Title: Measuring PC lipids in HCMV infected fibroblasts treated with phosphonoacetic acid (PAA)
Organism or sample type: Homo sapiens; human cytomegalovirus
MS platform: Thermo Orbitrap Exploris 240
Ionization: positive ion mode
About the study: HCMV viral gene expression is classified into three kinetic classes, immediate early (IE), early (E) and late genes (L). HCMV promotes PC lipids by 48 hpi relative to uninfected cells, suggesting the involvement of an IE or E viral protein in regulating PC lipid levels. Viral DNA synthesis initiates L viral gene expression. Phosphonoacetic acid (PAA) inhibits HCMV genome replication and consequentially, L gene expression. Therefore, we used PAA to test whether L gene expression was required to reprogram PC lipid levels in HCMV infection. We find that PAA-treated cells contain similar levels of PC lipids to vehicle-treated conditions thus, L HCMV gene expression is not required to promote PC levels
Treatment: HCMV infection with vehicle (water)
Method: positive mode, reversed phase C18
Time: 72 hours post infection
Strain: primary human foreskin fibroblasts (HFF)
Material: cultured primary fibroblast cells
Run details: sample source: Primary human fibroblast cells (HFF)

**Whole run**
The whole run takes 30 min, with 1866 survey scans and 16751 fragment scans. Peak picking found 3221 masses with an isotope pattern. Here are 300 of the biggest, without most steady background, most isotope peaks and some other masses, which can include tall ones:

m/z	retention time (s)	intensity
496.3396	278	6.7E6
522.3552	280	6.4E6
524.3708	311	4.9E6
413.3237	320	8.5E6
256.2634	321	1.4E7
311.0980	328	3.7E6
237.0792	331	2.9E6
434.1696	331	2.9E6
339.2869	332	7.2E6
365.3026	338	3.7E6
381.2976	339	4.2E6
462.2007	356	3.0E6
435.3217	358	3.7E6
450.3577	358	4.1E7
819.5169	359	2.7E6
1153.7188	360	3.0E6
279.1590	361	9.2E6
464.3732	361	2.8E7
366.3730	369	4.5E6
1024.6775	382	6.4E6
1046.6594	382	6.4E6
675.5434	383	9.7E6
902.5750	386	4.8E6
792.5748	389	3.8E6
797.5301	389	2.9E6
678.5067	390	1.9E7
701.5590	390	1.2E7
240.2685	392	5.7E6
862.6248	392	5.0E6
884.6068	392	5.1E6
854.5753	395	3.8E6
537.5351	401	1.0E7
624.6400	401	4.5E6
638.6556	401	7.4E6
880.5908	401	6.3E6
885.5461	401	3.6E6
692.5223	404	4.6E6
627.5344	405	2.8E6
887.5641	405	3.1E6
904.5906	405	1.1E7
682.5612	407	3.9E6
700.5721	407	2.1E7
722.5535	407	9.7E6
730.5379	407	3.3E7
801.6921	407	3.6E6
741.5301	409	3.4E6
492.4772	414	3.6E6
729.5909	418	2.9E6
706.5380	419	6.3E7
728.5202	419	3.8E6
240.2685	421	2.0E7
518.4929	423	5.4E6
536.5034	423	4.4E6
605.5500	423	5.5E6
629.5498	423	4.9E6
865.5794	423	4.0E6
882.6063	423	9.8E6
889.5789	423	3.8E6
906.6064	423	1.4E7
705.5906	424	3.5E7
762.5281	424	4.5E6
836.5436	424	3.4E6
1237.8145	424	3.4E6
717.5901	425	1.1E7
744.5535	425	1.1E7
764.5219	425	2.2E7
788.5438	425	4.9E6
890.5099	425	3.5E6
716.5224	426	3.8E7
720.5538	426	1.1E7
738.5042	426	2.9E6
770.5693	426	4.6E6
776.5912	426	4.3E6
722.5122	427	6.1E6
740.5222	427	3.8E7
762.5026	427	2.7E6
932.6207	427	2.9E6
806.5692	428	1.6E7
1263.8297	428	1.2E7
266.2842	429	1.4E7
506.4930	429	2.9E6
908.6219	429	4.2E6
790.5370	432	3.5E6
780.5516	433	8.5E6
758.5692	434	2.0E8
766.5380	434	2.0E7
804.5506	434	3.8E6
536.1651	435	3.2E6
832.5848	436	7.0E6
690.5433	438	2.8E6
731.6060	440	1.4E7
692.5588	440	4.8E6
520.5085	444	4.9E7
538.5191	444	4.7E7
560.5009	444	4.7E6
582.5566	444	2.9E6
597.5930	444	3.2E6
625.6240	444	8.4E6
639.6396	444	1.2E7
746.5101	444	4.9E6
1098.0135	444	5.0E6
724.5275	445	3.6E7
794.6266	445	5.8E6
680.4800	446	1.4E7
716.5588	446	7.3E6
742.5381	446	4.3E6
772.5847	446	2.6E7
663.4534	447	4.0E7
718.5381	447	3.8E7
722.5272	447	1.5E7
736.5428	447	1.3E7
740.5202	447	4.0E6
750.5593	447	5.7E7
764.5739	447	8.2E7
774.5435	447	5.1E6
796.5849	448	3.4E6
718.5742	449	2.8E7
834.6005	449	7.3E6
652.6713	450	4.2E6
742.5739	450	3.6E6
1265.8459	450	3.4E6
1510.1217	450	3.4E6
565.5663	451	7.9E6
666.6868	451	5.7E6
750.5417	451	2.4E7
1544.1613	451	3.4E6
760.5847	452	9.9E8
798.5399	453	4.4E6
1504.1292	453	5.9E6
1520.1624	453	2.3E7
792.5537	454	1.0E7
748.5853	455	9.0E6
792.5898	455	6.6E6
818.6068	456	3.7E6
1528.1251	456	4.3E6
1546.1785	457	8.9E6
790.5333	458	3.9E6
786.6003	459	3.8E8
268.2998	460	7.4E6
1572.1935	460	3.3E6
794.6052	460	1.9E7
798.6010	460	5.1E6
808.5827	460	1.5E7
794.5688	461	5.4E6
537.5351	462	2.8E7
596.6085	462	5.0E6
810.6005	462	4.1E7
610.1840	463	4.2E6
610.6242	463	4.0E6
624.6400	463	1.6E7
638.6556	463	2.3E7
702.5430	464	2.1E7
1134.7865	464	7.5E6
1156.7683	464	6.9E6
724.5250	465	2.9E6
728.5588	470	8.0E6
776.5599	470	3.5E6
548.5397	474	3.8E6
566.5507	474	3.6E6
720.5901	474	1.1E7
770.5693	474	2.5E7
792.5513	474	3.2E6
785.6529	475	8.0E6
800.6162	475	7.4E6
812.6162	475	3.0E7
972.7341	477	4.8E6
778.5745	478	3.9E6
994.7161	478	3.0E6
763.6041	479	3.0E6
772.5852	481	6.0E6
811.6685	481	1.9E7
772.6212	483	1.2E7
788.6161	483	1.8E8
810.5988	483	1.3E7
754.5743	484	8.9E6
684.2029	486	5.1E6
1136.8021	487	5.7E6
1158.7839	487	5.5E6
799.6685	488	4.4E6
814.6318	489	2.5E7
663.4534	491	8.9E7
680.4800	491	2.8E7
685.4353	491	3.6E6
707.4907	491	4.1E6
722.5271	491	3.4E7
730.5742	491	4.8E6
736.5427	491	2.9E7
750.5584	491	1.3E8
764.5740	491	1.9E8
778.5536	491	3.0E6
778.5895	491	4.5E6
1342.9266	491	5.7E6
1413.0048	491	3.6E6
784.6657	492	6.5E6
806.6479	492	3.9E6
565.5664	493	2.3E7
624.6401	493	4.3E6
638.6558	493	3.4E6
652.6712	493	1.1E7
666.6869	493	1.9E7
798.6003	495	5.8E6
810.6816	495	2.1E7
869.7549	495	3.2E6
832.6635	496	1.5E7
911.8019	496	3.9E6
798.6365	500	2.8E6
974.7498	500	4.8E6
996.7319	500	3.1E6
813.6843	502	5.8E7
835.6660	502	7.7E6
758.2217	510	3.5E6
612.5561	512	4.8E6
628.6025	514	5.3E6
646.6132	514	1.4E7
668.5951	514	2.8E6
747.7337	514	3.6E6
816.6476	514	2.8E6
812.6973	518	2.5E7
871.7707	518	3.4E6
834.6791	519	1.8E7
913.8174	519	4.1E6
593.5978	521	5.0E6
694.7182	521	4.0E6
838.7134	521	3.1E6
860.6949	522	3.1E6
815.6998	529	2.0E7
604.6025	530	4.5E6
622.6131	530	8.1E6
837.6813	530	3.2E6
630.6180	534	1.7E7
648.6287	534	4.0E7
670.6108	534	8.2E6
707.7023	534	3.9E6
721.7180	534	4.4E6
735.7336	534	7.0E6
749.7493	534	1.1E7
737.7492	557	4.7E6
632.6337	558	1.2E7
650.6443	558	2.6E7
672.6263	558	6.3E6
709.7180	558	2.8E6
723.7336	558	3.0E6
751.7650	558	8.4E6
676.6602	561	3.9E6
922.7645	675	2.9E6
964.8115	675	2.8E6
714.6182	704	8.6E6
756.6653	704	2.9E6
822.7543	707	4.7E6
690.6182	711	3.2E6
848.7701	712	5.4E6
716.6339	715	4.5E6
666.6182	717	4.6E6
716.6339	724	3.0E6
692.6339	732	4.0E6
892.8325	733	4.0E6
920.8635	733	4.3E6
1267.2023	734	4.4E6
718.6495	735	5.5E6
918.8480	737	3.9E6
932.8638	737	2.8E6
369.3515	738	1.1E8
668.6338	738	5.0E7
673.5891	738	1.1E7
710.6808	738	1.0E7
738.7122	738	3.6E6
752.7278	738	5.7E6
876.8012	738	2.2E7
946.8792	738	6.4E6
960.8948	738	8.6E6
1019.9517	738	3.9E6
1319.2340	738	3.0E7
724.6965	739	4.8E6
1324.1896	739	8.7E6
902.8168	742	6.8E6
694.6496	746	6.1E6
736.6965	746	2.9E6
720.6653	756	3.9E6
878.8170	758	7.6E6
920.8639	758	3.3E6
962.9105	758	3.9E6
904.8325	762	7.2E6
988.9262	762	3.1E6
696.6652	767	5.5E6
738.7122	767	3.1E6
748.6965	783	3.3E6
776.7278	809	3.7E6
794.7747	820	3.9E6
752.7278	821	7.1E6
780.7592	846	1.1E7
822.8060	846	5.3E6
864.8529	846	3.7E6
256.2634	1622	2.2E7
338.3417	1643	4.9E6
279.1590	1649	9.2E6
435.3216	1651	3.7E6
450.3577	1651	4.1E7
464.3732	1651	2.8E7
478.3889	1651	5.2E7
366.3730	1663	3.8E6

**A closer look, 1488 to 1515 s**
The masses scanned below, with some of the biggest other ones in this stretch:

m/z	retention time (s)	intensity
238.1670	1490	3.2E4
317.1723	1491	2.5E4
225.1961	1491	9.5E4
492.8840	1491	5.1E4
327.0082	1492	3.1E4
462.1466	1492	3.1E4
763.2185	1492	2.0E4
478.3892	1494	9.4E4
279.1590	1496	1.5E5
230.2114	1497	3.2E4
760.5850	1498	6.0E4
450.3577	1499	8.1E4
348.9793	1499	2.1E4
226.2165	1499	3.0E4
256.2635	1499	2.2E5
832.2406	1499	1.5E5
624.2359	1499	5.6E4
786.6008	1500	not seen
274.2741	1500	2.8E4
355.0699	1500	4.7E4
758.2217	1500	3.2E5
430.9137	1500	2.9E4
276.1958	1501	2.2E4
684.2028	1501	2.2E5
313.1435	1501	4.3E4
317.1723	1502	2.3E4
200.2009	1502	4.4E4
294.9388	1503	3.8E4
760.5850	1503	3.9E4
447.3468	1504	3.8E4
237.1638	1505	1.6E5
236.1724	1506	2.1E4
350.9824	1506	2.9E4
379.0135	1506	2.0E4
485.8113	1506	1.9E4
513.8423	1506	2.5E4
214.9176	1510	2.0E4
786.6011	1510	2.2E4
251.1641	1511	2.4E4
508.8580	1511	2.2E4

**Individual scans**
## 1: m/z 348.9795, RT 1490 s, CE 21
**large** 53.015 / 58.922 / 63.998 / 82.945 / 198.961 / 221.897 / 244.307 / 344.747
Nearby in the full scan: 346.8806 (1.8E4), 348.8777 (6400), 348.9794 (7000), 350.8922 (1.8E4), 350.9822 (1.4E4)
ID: Reads as inorganic or metal-containing ion.

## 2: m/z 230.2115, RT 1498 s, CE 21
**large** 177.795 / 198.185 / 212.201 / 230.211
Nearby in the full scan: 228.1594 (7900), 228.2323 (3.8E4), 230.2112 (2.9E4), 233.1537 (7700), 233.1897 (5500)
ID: Likely formula C13H27NO2 ([M+H]+, ion C13H28NO2+).
Fragment ions: 230.211 precursor; 212.201 C13H26NO+ (loss of H2O); 198.185 C12H24NO+ (loss of CH4O)

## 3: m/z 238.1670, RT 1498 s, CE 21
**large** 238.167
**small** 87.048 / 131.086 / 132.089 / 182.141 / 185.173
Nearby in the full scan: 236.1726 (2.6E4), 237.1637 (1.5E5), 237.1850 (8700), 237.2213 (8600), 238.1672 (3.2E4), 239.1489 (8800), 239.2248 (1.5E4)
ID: Composition C18H21+; not identified further. What was isolated is the M+1 isotope of that ion.

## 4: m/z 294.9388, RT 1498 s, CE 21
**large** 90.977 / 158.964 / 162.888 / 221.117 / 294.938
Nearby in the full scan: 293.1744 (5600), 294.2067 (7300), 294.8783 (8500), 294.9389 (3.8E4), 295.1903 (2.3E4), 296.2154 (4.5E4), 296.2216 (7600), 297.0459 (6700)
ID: Reads as salt cluster ion.

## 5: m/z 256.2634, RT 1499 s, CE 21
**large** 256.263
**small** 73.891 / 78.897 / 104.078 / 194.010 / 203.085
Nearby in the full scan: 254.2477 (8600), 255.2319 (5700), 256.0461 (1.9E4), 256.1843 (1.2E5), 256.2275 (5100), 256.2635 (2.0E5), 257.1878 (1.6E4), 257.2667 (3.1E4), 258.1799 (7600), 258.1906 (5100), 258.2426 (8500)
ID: Ion formula probably C16H34NO+.

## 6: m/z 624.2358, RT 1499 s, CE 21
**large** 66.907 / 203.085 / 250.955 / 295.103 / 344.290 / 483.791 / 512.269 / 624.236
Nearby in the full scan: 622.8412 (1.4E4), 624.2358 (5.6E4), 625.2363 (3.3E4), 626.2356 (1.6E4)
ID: No confident formula. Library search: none.

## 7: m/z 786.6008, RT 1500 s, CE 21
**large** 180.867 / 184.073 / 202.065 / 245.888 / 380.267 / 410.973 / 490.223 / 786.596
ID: PC 36:2, C44H84NO8P, [M+H]+; phosphatidylcholine by its class-specific fragments.
Fragment ions: 786.596 precursor; 202.065 C15H8N+; 184.073 C5H15NO4P+

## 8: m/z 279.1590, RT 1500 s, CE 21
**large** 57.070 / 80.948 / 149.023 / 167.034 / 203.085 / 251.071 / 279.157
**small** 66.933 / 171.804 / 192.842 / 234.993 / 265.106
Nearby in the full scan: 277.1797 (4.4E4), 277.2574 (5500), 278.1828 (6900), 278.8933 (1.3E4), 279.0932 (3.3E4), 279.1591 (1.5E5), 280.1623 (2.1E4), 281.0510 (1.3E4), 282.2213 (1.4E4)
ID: Composition C16H23O4+; not identified further. This scan alone may not settle the call.

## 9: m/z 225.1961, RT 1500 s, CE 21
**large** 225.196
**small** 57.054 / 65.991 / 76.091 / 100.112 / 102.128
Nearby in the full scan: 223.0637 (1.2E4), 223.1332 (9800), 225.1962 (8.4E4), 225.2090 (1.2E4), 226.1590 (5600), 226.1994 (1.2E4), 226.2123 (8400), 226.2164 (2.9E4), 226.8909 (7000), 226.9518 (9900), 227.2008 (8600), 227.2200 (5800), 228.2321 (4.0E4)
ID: Composition C13H25N2O+; not identified further.
Structure candidates for C13H24N2O [M+H]+, most likely first: Dicyclohexylurea, O=C(NC1CCCCC1)NC1CCCCC1 (36%); other (64%)
Fragment ions: 225.196 precursor; 102.128 C6H16N+; 100.112 C6H14N+

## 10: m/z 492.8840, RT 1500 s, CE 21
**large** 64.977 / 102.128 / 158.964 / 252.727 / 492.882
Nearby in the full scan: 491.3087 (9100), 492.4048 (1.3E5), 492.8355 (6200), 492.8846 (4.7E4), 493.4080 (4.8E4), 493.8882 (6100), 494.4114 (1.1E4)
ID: Reads as inorganic or metal-containing ion. The spectrum may be mixed.

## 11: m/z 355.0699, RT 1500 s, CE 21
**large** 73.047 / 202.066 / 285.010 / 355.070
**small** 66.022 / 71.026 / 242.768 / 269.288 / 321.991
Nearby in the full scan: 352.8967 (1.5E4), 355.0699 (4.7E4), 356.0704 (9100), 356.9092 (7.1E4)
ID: Reads as siloxane background ion. This scan alone may not settle the call.

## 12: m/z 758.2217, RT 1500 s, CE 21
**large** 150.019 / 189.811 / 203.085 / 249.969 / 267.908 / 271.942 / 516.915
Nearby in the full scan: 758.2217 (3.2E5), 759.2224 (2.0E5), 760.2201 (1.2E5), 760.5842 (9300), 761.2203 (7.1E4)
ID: Reads as siloxane background ion. This scan alone may not settle the call.

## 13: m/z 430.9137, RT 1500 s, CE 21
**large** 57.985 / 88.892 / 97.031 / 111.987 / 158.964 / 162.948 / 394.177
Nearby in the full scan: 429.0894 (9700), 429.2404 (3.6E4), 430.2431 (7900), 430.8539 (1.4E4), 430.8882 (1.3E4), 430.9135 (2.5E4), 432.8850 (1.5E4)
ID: Reads as salt cluster ion. The spectrum may be mixed.

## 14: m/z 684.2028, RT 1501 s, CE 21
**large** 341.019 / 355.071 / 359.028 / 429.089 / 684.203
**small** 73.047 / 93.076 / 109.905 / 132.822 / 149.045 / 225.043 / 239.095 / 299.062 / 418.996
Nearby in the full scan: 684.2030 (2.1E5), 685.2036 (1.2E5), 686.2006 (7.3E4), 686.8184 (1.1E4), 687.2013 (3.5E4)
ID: Reads as siloxane background ion.

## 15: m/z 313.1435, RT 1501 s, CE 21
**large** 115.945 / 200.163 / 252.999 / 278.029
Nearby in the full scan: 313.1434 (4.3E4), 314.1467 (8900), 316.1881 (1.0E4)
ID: Ion formula probably C19H21O4+. This scan alone may not settle the call. Much of the strong signal is not assigned to this ion.

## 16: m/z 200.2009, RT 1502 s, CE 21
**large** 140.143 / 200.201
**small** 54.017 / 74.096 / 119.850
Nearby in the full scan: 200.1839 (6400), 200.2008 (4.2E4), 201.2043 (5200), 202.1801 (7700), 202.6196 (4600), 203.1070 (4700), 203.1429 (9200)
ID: Composition C12H26NO+; not identified further.
Fragment ions: 200.201 precursor; 140.143 C9H18N+ (loss of C3H8O); 74.096 C4H12N+

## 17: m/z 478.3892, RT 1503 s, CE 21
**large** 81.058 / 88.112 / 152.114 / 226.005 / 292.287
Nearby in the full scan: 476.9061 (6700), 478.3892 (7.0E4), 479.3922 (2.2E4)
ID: Ion formula probably C29H52NO4+.

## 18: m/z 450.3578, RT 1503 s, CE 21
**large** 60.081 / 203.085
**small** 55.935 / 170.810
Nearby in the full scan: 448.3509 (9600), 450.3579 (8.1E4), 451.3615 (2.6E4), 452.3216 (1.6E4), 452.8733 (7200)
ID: Ion formula probably C27H48NO4+. This scan alone may not settle the call.

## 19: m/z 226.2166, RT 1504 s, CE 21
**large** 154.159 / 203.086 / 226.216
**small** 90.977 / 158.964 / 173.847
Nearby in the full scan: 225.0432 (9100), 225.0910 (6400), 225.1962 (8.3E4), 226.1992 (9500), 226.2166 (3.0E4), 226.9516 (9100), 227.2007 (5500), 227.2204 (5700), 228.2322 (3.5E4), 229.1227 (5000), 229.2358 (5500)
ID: Ion formula probably C14H28NO+. This scan alone may not settle the call.

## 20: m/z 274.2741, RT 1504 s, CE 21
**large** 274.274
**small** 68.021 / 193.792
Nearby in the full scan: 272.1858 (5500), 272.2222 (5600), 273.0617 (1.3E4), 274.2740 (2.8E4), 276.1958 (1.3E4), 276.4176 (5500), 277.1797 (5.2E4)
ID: Ion formula probably C16H36NO2+. This scan alone may not settle the call.

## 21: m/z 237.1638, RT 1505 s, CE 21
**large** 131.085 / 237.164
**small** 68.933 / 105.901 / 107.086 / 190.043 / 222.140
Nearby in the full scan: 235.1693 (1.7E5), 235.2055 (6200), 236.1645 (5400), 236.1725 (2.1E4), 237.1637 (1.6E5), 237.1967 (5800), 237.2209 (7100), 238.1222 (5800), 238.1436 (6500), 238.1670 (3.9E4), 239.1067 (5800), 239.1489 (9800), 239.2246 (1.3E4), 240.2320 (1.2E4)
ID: Composition C18H21+; not identified further.
Fragment ions: 237.164 precursor; 131.085 C10H11+; 107.086 C8H11+

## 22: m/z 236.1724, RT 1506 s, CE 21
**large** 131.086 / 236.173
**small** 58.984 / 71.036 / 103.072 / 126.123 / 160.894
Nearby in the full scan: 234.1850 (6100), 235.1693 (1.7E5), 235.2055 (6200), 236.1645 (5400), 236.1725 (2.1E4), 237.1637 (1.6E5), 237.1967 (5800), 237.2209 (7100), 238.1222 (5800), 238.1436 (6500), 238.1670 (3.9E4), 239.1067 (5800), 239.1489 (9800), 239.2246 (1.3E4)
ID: Ion formula probably C15H23O2+. What was isolated is the M+1 isotope of that ion.

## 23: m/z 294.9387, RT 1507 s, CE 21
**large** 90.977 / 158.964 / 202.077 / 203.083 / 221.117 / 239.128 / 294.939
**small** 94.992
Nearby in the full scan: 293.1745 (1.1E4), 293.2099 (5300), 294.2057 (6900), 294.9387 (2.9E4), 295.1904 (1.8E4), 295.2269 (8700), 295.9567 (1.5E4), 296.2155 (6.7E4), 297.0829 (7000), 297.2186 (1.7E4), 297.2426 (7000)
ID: Reads as salt cluster ion.

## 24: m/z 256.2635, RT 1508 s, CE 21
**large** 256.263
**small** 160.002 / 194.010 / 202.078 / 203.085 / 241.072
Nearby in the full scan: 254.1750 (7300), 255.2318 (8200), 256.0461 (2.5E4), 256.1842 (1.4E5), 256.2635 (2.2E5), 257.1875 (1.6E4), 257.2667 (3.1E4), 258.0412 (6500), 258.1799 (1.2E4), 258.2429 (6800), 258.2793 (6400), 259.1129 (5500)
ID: Ion formula probably C16H34NO+. This ion alone may not settle the call.

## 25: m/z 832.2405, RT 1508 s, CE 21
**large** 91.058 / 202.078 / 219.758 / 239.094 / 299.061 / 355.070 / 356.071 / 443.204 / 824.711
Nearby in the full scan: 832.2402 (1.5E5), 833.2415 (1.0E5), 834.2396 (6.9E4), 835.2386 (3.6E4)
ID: Reads as siloxane background ion. This scan alone may not settle the call.

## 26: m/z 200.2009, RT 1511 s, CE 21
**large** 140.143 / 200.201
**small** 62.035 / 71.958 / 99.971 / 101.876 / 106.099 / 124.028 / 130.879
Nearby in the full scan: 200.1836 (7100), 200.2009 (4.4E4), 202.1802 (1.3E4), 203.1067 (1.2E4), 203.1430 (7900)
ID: Likely formula C12H25NO ([M+H]+, ion C12H26NO+).
Fragment ions: 200.201 precursor; 140.143 C9H18N+ (loss of C3H8O)

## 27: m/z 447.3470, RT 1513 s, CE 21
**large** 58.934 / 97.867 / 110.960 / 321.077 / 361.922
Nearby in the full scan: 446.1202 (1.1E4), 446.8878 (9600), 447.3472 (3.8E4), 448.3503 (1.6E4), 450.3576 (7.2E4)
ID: Ion formula probably C28H47O4+. Much of the strong signal is not assigned to this ion.

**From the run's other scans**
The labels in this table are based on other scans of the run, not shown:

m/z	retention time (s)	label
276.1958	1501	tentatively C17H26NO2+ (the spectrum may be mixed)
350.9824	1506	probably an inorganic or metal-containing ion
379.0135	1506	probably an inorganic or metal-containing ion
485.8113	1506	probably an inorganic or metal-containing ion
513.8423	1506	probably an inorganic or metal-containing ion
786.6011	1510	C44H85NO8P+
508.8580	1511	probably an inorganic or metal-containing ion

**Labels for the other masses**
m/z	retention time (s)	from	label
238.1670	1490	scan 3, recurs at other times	perhaps an isotope peak of C18H21+ (perhaps background, or a peak's tail)
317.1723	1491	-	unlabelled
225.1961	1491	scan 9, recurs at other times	C13H25N2O+ (perhaps background, or a peak's tail)
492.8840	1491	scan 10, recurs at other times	probably an inorganic or metal-containing ion (perhaps background, or a peak's tail)
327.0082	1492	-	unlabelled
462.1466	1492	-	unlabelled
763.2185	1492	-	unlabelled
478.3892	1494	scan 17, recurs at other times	tentatively C29H52NO4+ (perhaps background, or a peak's tail)
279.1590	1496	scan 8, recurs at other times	probably C16H23O4+ (perhaps background, or a peak's tail)
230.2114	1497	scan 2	probably C13H27NO2 [M+H]+
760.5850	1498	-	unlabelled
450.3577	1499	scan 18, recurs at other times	tentatively C27H48NO4+ (perhaps background, or a peak's tail)
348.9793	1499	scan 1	probably an inorganic or metal-containing ion
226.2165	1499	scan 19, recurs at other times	tentatively C14H28NO+ (perhaps background, or a peak's tail)
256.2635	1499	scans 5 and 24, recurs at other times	tentatively C16H34NO+ (perhaps background, or a peak's tail)
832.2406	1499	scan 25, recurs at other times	probably a siloxane background ion (perhaps background, or a peak's tail)
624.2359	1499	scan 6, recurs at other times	unlabelled (perhaps background, or a peak's tail)
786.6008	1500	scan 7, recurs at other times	PC 36:2, C44H84NO8P [M+H]+ (not in the survey scan, so doubtful) (perhaps background, or a peak's tail)
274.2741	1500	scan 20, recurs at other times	tentatively C16H36NO2+ (perhaps background, or a peak's tail)
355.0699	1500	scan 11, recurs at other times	probably a siloxane background ion (perhaps background, or a peak's tail)
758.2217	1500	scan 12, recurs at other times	probably a siloxane background ion (perhaps background, or a peak's tail)
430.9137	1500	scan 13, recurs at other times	probably a salt cluster ion (perhaps background, or a peak's tail)
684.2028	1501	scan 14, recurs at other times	probably a siloxane background ion (perhaps background, or a peak's tail)
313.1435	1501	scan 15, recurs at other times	tentatively C19H21O4+ (the spectrum may be mixed) (perhaps background, or a peak's tail)
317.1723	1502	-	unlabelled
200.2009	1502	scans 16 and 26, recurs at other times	probably C12H25NO [M+H]+ (perhaps background, or a peak's tail)
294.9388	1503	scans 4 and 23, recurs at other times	probably a salt cluster ion (perhaps background, or a peak's tail)
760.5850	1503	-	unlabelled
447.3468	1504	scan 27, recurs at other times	tentatively C28H47O4+ (the spectrum may be mixed) (perhaps background, or a peak's tail)
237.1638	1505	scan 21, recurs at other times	C18H21+ (perhaps background, or a peak's tail)
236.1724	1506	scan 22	perhaps an isotope peak of C15H23O2+
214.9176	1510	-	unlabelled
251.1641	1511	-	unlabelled